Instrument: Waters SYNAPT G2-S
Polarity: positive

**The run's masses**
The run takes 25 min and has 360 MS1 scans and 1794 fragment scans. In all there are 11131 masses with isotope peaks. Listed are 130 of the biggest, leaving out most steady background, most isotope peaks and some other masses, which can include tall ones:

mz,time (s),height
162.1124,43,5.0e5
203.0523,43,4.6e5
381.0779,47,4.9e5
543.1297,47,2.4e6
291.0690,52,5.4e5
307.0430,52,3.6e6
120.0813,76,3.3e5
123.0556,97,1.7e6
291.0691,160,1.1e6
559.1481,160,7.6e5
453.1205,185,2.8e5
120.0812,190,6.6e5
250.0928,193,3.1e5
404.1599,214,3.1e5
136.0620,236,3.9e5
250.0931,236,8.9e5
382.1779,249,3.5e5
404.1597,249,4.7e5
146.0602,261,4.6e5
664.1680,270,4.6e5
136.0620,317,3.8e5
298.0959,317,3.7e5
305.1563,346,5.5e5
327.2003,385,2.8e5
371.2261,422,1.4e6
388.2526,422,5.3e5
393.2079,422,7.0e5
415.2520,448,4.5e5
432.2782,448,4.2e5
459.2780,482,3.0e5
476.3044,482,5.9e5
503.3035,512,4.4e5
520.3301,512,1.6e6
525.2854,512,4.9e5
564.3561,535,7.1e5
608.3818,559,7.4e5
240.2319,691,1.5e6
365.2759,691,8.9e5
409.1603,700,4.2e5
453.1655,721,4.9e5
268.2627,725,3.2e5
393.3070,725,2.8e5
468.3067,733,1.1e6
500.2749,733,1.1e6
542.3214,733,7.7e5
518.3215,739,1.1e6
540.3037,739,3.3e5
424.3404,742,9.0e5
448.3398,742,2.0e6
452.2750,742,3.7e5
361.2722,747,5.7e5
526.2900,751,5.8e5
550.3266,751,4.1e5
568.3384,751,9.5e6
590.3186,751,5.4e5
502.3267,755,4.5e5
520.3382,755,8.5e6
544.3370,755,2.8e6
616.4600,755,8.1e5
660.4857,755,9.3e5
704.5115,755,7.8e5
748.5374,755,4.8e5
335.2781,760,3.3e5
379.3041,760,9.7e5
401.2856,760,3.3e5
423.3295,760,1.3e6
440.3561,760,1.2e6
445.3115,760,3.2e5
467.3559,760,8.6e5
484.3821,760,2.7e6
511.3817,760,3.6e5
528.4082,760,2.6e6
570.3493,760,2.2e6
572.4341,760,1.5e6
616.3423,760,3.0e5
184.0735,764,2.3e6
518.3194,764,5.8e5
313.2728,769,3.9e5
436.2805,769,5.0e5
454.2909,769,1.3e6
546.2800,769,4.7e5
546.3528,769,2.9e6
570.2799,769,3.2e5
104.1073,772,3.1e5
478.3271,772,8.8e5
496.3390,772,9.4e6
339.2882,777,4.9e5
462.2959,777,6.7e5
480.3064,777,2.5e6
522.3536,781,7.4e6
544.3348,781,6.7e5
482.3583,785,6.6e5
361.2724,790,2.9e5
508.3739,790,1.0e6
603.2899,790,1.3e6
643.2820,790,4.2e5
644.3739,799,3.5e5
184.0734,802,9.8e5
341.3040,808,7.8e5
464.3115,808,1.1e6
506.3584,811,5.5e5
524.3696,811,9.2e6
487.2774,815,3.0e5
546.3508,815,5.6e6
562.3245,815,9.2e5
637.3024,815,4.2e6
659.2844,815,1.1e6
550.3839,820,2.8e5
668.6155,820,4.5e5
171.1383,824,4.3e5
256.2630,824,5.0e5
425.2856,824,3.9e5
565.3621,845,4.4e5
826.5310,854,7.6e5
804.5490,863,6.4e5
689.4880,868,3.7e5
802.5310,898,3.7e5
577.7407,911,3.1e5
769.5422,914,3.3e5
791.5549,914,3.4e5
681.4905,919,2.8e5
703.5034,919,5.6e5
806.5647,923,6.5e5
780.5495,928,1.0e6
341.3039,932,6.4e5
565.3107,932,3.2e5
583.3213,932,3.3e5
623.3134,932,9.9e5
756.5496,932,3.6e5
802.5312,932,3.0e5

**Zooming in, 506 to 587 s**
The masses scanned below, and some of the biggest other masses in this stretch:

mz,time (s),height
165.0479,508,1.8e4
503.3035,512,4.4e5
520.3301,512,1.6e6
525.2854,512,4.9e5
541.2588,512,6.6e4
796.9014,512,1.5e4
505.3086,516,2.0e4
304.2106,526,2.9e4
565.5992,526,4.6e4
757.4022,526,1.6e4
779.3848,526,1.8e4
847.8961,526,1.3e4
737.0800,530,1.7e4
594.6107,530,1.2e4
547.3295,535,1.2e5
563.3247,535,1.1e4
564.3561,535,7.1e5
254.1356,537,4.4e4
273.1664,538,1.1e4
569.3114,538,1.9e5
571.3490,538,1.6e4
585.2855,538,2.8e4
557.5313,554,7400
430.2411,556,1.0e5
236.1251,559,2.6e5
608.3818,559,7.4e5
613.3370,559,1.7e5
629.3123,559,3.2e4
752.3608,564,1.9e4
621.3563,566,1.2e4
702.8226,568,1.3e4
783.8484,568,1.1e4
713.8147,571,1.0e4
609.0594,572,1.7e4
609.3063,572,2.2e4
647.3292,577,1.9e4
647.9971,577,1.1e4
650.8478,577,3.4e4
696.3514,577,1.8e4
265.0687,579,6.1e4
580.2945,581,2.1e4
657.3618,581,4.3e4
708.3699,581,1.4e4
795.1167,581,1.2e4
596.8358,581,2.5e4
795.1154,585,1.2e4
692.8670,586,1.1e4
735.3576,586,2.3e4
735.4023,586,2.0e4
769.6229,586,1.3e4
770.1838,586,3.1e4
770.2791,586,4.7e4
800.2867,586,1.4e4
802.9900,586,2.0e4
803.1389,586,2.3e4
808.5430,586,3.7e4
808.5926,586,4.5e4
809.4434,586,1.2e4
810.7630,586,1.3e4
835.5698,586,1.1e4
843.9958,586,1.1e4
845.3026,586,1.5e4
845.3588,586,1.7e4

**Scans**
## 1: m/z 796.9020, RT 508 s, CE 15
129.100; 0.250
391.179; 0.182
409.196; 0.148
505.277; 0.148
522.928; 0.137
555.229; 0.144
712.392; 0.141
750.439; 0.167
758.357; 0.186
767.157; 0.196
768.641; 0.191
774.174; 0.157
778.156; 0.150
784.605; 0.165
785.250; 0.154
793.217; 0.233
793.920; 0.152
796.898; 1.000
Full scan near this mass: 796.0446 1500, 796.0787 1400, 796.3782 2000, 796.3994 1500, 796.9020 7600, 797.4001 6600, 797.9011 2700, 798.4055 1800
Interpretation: Likely multiply charged ion. This ion alone may not settle the call. Estimated probability 0.90. The spectrum may be mixed.

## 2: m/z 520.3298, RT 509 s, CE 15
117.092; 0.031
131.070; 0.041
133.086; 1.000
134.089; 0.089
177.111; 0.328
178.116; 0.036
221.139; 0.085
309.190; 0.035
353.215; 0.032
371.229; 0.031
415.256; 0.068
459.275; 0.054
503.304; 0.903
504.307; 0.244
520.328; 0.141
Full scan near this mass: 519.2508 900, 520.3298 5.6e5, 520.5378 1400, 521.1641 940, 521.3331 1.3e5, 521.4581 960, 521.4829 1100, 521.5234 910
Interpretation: Likely undecaethylene glycol, OCCOCCOCCOCCOCCOCCOCCOCCOCCOCCOCCO (C22H46O12, [M+NH4]+). Estimated probability 0.83. Likely class: Organooxygen compounds.
Possible structures for C22H46O12 [M+NH4]+ (probability): 83% undecaethylene glycol, OCCOCCOCCOCCOCCOCCOCCOCCOCCOCCOCCO | 17% other
Peak formulas, by exact mass: 131.070 C6H11O3+ | 133.086 C6H13O3+ (*CCOCCOCCO) | 177.111 C8H17O4+ (*CCOCCOCCOCCO) | 221.139 C10H21O5+ (*CCOCCOCCOCCOCCO) | 415.256 C18H39O10+ (*OCCOCCOCCOCCOCCOCCOCCOCCOCCO) | 503.304 C22H47O12+ (loss of NH3) | 520.328 precursor

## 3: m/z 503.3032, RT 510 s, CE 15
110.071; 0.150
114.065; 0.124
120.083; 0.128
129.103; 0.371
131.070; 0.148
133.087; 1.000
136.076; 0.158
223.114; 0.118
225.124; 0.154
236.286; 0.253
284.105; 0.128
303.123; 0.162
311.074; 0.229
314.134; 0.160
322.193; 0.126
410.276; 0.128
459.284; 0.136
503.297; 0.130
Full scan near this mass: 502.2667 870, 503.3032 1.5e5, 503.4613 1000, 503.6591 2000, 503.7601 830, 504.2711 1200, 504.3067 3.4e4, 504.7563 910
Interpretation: Comes out with scan 2, and the two masses fit one molecule, C22H46O12, as [M+NH4]+ there and [M+H]+ here. Without that clue: By mass alone: 136.076 C8H10NO+, 133.087 C6H13O3+, 129.103 C6H13N2O+, 110.071 C5H8N3+. Often a marker: 136.076 (tyrosine immonium), 133.087 (polyethylene glycol unit), 110.071 (histidine immonium); isomers are possible. Formula: undetermined. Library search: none.

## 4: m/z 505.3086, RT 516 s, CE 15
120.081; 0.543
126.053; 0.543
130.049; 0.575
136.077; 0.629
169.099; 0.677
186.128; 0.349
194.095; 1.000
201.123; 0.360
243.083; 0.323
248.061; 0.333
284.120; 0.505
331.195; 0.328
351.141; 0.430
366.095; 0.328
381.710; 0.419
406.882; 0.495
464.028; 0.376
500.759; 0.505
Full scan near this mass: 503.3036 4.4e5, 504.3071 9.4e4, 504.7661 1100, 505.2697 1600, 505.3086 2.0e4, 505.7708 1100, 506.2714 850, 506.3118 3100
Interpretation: By mass alone: 130.049 C5H8NO3+, 120.081 C8H10N+. Often a marker: 120.081 (phenylalanine immonium); isomers are possible. Formula: undetermined. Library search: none. The spectrum may be mixed.

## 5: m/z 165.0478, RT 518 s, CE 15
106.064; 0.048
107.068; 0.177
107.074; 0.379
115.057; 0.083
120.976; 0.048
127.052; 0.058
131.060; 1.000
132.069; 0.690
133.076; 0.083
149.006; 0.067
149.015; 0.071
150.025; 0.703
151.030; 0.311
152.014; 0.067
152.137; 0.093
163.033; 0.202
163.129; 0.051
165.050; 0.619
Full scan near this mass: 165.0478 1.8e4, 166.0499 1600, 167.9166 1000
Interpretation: C8H9N2S+; most likely C8H8N2S as [M+H]+. No structure assigned. Estimated probability 0.73. Likely class: Benzimidazoles.
Possible structures for C8H8N2S [M+H]+ (probability): 34% 4-methyl-1,3-dihydrobenzimidazole-2-thione, Cc1cccc2[nH]c(=S)[nH]c12 | 23% 5-methyl-1,3-dihydrobenzimidazole-2-thione, Cc1ccc2[nH]c(=S)[nH]c2c1 | 3% 5-methyl-1,2-dihydroindazole-3-thione, Cc1ccc2[nH][nH]c(=S)c2c1 | 40% other
Peak formulas, by exact mass: 106.064 C7H8N+ (loss of CHNS) | 131.060 C8H7N2+ (loss of H2S) | 132.069 C8H8N2+• | 133.076 C8H9N2+ (loss of S) | 150.025 C7H6N2S+• | 165.050 precursor

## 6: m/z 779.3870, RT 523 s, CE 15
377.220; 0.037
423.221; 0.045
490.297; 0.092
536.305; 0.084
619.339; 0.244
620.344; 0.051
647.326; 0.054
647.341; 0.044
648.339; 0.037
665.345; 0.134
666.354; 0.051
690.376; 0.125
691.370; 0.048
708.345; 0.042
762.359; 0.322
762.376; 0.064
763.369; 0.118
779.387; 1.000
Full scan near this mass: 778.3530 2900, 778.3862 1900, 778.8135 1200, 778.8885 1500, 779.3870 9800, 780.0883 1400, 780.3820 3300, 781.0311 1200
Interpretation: Tentative composition C33H56N8NaO12+. Estimated probability 0.50. The spectrum may be mixed.
Peak formulas, by exact mass: 691.370 C33H51N6O10+ | 763.369 C33H54N7NaO12+• | 779.387 precursor

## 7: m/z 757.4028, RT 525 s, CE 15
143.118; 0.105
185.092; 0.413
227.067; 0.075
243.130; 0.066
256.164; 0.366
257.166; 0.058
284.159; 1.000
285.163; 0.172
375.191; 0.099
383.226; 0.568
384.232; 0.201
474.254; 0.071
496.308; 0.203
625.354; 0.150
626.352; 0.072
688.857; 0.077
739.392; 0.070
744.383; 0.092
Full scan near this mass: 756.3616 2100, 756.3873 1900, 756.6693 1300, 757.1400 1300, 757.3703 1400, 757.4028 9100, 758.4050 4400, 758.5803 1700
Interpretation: Likely siloxane background ion. This scan alone may not settle the call. Estimated probability 0.93. The spectrum may be mixed.

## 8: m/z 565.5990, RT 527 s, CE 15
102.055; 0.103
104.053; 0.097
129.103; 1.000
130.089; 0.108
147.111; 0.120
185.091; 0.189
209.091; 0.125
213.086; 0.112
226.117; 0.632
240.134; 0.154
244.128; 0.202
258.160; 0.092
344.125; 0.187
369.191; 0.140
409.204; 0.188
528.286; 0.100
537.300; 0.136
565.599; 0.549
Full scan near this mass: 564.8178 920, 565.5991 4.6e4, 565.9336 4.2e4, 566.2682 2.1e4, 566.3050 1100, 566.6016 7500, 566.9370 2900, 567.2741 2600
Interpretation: By mass alone: 129.103 C6H13N2O+, 102.055 C4H8NO2+. Formula: undetermined. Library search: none. The spectrum may be mixed.

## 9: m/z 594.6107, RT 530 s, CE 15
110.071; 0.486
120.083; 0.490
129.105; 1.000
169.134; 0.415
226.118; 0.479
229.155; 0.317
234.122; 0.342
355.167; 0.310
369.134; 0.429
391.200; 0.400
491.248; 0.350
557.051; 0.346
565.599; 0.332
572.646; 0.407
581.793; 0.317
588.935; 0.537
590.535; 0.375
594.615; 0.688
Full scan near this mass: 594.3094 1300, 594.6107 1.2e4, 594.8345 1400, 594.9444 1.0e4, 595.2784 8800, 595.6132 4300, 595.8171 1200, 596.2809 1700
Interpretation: By mass alone: 169.134 C9H17N2O+. Formula: undetermined. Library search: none. The spectrum may be mixed.

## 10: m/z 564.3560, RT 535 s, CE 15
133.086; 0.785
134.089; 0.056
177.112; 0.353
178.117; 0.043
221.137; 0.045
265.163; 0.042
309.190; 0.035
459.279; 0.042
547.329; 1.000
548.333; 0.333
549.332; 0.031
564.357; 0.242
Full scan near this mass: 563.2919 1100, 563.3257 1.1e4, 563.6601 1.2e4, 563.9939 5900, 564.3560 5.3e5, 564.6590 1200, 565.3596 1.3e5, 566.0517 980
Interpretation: Ion formula C24H54NO13+; adduct and structure open. This scan alone may not settle the call.

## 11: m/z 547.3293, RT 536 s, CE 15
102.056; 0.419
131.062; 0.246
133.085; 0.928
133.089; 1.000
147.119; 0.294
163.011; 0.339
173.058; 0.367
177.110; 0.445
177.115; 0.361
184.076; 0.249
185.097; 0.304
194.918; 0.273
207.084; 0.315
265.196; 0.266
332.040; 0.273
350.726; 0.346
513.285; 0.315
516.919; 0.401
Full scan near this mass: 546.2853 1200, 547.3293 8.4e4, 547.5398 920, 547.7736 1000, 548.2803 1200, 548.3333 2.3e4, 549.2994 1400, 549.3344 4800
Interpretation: By mass alone: 102.056 C4H8NO2+. Formula: undetermined. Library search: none.

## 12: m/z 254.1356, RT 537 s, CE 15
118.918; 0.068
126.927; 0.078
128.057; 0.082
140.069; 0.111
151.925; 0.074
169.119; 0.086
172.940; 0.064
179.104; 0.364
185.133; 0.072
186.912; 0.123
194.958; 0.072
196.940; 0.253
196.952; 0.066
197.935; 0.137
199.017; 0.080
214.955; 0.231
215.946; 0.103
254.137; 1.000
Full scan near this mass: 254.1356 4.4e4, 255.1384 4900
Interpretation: Precursor loses C2H5NO2 to 179.104. Formula: undetermined. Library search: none.

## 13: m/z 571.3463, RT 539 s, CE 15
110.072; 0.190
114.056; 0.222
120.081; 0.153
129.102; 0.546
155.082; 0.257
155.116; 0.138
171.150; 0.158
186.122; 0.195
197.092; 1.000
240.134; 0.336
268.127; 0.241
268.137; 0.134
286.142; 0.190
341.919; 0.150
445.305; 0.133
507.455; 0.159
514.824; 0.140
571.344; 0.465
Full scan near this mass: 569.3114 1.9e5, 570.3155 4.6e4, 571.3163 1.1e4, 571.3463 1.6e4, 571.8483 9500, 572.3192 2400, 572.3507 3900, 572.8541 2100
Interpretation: By mass alone: 155.082 C7H11N2O2+, 120.081 C8H10N+. Often a marker: 120.081 (phenylalanine immonium); isomers are possible. Formula: undetermined. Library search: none. The spectrum may be mixed.

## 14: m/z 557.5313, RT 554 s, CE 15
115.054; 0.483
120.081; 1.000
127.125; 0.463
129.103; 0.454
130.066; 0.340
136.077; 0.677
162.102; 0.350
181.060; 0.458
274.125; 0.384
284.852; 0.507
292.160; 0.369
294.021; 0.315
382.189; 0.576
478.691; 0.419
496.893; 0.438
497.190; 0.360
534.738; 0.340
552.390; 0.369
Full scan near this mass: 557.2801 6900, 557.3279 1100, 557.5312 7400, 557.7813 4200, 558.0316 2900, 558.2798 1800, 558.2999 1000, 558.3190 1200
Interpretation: By mass alone: 162.102 C9H12N3+, 130.066 C9H8N+, 129.103 C6H13N2O+, 120.081 C8H10N+, 115.054 C9H7+. Often a marker: 130.066 (indole methylene), 120.081 (phenylalanine immonium); isomers are possible. Formula: undetermined. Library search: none. The spectrum may be mixed.

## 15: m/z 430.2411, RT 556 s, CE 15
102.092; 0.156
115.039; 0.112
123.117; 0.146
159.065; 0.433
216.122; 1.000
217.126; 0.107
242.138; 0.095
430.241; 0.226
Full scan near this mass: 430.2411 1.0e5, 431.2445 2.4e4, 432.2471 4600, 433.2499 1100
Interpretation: Tentatively COC(=O)CCC(=O)OCCN1C(C)(C)CC(OC(=O)CCC(=O)OC)CC1(C)C or a related isomer (C21H35NO8, [M+H]+). Estimated probability 0.53. Likely class: Carboxylic acids and derivatives.
Possible structures for C21H35NO8 [M+H]+ (probability): 46% COC(=O)CCC(=O)OCCN1C(C)(C)CC(OC(=O)CCC(=O)OC)CC1(C)C | 54% other
Peak formulas, by exact mass: 102.092 C5H12NO+ | 115.039 C5H7O3+ | 123.117 C9H15+ | 159.065 C7H11O4+ | 216.122 C10H18NO4+ | 242.138 C12H20NO4+ | 430.241 precursor

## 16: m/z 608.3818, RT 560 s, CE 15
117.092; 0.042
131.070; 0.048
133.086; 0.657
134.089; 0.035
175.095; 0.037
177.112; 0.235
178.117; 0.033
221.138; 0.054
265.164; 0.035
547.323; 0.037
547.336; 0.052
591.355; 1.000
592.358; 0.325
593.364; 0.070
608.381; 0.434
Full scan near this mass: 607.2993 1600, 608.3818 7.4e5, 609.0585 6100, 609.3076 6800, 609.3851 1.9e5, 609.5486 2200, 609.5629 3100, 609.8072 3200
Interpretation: Ion formula C26H58NO14+; adduct and structure open.

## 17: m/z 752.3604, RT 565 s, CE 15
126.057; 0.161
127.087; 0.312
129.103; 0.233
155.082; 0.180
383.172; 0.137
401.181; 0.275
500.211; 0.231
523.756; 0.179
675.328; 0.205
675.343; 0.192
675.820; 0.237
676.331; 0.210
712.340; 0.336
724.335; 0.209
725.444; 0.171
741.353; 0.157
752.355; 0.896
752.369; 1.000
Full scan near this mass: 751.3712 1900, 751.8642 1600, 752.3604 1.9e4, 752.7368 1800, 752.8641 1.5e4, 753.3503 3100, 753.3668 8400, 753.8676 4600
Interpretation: Likely multiply charged ion. This ion alone may not settle the call. Estimated probability 0.90. The spectrum may be mixed.

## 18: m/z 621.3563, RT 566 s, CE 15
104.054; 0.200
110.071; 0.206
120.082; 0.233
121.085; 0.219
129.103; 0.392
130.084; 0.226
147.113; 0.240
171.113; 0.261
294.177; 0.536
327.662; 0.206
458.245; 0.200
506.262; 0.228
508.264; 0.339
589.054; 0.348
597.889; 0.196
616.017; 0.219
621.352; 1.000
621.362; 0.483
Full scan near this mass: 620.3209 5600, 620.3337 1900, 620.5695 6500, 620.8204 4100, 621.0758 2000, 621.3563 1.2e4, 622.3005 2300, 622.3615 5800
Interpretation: By mass alone: 147.113 C6H15N2O2+, 129.103 C6H13N2O+, 110.071 C5H8N3+. Often a marker: 110.071 (histidine immonium); isomers are possible. Formula: undetermined. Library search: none. The spectrum may be mixed.

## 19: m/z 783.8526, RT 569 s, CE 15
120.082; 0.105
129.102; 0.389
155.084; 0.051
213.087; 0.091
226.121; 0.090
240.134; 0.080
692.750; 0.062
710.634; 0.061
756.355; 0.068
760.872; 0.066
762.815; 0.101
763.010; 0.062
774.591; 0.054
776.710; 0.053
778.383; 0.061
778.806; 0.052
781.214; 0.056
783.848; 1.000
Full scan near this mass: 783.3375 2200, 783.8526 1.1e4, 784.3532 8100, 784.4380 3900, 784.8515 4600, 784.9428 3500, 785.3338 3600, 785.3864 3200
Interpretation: By mass alone: 129.102 C6H13N2O+, 120.082 C8H10N+. Often a marker: 120.082 (phenylalanine immonium); isomers are possible. Formula: undetermined. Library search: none. The spectrum may be mixed.

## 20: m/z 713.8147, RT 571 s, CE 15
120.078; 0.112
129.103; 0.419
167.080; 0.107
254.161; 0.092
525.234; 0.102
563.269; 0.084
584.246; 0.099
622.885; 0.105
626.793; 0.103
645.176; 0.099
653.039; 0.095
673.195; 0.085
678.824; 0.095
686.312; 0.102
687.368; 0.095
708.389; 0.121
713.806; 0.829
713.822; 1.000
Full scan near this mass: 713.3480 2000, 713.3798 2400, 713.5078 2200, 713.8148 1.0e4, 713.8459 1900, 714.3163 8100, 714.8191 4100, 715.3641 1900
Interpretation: By mass alone: 129.103 C6H13N2O+. Formula: undetermined. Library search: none. The spectrum may be mixed.

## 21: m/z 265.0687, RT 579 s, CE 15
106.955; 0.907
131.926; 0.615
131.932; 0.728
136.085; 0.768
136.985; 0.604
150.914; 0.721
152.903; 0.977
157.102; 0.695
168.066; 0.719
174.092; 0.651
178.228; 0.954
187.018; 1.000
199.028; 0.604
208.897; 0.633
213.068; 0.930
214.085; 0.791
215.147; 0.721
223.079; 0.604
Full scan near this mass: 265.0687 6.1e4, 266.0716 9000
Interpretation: Ion formula C12H10N4NaO2+; adduct and structure open. This ion alone may not settle the call. Some main peaks are unassigned, so the spectrum may be mixed.

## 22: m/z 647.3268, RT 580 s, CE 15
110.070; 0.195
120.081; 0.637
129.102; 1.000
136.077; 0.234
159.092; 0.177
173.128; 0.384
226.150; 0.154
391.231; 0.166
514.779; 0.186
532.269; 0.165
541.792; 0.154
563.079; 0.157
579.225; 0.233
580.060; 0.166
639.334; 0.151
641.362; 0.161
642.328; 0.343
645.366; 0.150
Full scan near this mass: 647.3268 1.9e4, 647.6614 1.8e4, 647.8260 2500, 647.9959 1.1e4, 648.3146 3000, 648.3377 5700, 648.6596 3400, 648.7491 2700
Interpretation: By mass alone: 159.092 C10H11N2+, 120.081 C8H10N+. Often a marker: 159.092 (tryptophan immonium), 120.081 (phenylalanine immonium); isomers are possible. Formula: undetermined. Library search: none. The spectrum may be mixed.

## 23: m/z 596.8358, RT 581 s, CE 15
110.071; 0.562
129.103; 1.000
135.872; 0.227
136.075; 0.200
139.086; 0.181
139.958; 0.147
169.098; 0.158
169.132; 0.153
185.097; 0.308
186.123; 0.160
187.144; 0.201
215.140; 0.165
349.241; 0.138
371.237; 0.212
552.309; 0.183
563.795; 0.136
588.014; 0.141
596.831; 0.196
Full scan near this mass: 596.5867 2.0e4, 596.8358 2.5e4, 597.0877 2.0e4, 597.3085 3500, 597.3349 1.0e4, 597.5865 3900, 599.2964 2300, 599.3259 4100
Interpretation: By mass alone: 129.103 C6H13N2O+, 110.071 C5H8N3+. Often a marker: 110.071 (histidine immonium); isomers are possible. Formula: undetermined. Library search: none. The spectrum may be mixed.

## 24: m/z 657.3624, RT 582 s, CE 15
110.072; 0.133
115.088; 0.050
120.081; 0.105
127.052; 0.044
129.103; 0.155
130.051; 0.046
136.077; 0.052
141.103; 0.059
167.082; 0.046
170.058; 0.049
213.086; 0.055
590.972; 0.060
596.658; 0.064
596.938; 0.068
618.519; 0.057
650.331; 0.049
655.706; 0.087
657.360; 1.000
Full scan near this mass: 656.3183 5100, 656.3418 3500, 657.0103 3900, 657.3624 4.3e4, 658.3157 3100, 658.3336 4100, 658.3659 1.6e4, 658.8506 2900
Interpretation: By mass alone: 141.103 C7H13N2O+, 129.103 C6H13N2O+, 120.081 C8H10N+. Often a marker: 120.081 (phenylalanine immonium); isomers are possible. Formula: undetermined. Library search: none. The spectrum may be mixed.

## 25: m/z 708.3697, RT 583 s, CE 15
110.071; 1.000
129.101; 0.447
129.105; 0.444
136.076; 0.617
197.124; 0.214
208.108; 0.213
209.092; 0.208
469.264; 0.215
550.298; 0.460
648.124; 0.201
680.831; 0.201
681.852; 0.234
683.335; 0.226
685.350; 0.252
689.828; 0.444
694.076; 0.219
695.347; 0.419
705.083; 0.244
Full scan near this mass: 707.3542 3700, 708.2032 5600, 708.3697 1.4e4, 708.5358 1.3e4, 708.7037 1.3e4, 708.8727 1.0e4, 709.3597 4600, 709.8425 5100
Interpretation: By mass alone: 136.076 C8H10NO+, 110.071 C5H8N3+. Often a marker: 136.076 (tyrosine immonium), 110.071 (histidine immonium); isomers are possible. Formula: undetermined. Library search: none. The spectrum may be mixed.

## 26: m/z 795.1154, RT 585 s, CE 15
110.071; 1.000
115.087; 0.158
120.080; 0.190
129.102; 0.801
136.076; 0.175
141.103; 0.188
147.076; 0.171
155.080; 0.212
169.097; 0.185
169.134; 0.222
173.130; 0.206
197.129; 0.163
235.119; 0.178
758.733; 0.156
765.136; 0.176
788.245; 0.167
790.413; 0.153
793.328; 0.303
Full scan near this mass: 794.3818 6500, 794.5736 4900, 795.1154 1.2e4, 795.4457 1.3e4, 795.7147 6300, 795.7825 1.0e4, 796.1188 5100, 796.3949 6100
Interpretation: By mass alone: 169.134 C9H17N2O+, 147.076 C5H11N2O3+, 141.103 C7H13N2O+, 136.076 C8H10NO+, 120.080 C8H10N+, 115.087 C5H11N2O+. Often a marker: 136.076 (tyrosine immonium), 120.080 (phenylalanine immonium); isomers are possible. Formula: undetermined. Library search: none. The spectrum may be mixed.

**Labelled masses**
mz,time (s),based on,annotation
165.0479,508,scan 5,probably C8H8N2S [M+H]+
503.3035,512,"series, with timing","probably [M+H]+ of the molecule that gives 520.3301 (likely undecaethylene glycol), usually a lab contaminant"
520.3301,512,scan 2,"likely undecaethylene glycol, C22H46O12 [M+NH4]+, usually a lab contaminant"
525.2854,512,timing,"probably [M+Na]+ of the molecule that gives 520.3301 (likely undecaethylene glycol), usually a lab contaminant"
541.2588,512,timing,"probably [M+K]+ of the molecule that gives 520.3301 (likely undecaethylene glycol), usually a lab contaminant"
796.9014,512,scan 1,probably a multiply charged ion
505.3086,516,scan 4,unknown
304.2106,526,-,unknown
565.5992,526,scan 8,unknown
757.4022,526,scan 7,probably a siloxane background ion
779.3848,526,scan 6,tentatively C33H56N8NaO12+ (the spectrum may be mixed)
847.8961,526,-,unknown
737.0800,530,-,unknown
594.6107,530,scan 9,unknown
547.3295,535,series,"probably an ethoxylated polymer, one of a series 44.026 Da apart in neutral mass"
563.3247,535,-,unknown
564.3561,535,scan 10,"probably C24H54NO13+, in a PEG-type series, so probably a contaminant"
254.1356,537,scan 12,unknown
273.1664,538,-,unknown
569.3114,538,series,"probably an ethoxylated polymer, one of a series 44.026 Da apart in neutral mass"
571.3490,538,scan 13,unknown
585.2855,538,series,"probably an ethoxylated polymer, one of a series 44.026 Da apart in neutral mass"
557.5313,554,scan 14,unknown
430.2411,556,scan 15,"tentatively COC(=O)CCC(=O)OCCN1C(C)(C)CC(OC(=O)CCC(=O)OC)CC1(C)C or an isomer, C21H35NO8 [M+H]+, usually a lab contaminant"
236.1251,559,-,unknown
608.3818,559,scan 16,"probably C26H58NO14+, which with 613.3370 and 629.3123 fits [M+NH4]+ of C26H54O14, in a PEG-type series, so probably a contaminant"
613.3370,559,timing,"probably [M+Na]+ of the molecule that gives 608.3818 (C26H54O14), in a PEG-type series, so probably a contaminant"
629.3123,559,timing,"probably [M+K]+ of the molecule that gives 608.3818 (C26H54O14), in a PEG-type series, so probably a contaminant"
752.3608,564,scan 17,probably a multiply charged ion
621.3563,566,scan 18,unknown
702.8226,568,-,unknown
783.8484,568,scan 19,unknown
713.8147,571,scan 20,unknown
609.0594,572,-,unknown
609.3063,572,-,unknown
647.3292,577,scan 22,unknown
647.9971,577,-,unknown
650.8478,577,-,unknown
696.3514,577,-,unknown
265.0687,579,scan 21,probably C12H10N4NaO2+ (the spectrum may be mixed)
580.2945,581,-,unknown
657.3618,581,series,"probably an ethoxylated polymer, one of a series 44.026 Da apart in neutral mass"
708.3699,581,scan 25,unknown
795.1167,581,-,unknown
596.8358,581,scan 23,unknown
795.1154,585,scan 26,unknown
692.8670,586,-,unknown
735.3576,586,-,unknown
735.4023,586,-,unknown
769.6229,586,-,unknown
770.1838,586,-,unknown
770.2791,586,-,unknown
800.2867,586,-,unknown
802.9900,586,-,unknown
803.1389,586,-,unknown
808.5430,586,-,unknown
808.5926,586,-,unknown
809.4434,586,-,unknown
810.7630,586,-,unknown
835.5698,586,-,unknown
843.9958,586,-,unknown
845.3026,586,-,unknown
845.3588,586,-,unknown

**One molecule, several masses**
- At 512 s, 4 masses probably come from one molecule, likely undecaethylene glycol (C22H46O12), usually a lab contaminant: 520.3301 [M+NH4]+, 503.3035 [M+H]+, 525.2854 [M+Na]+ and 541.2588 [M+K]+.
- At 559 s, 3 masses probably come from one molecule, C26H54O14, in a PEG-type series, so probably a contaminant: 608.3818 [M+NH4]+, 613.3370 [M+Na]+ and 629.3123 [M+K]+.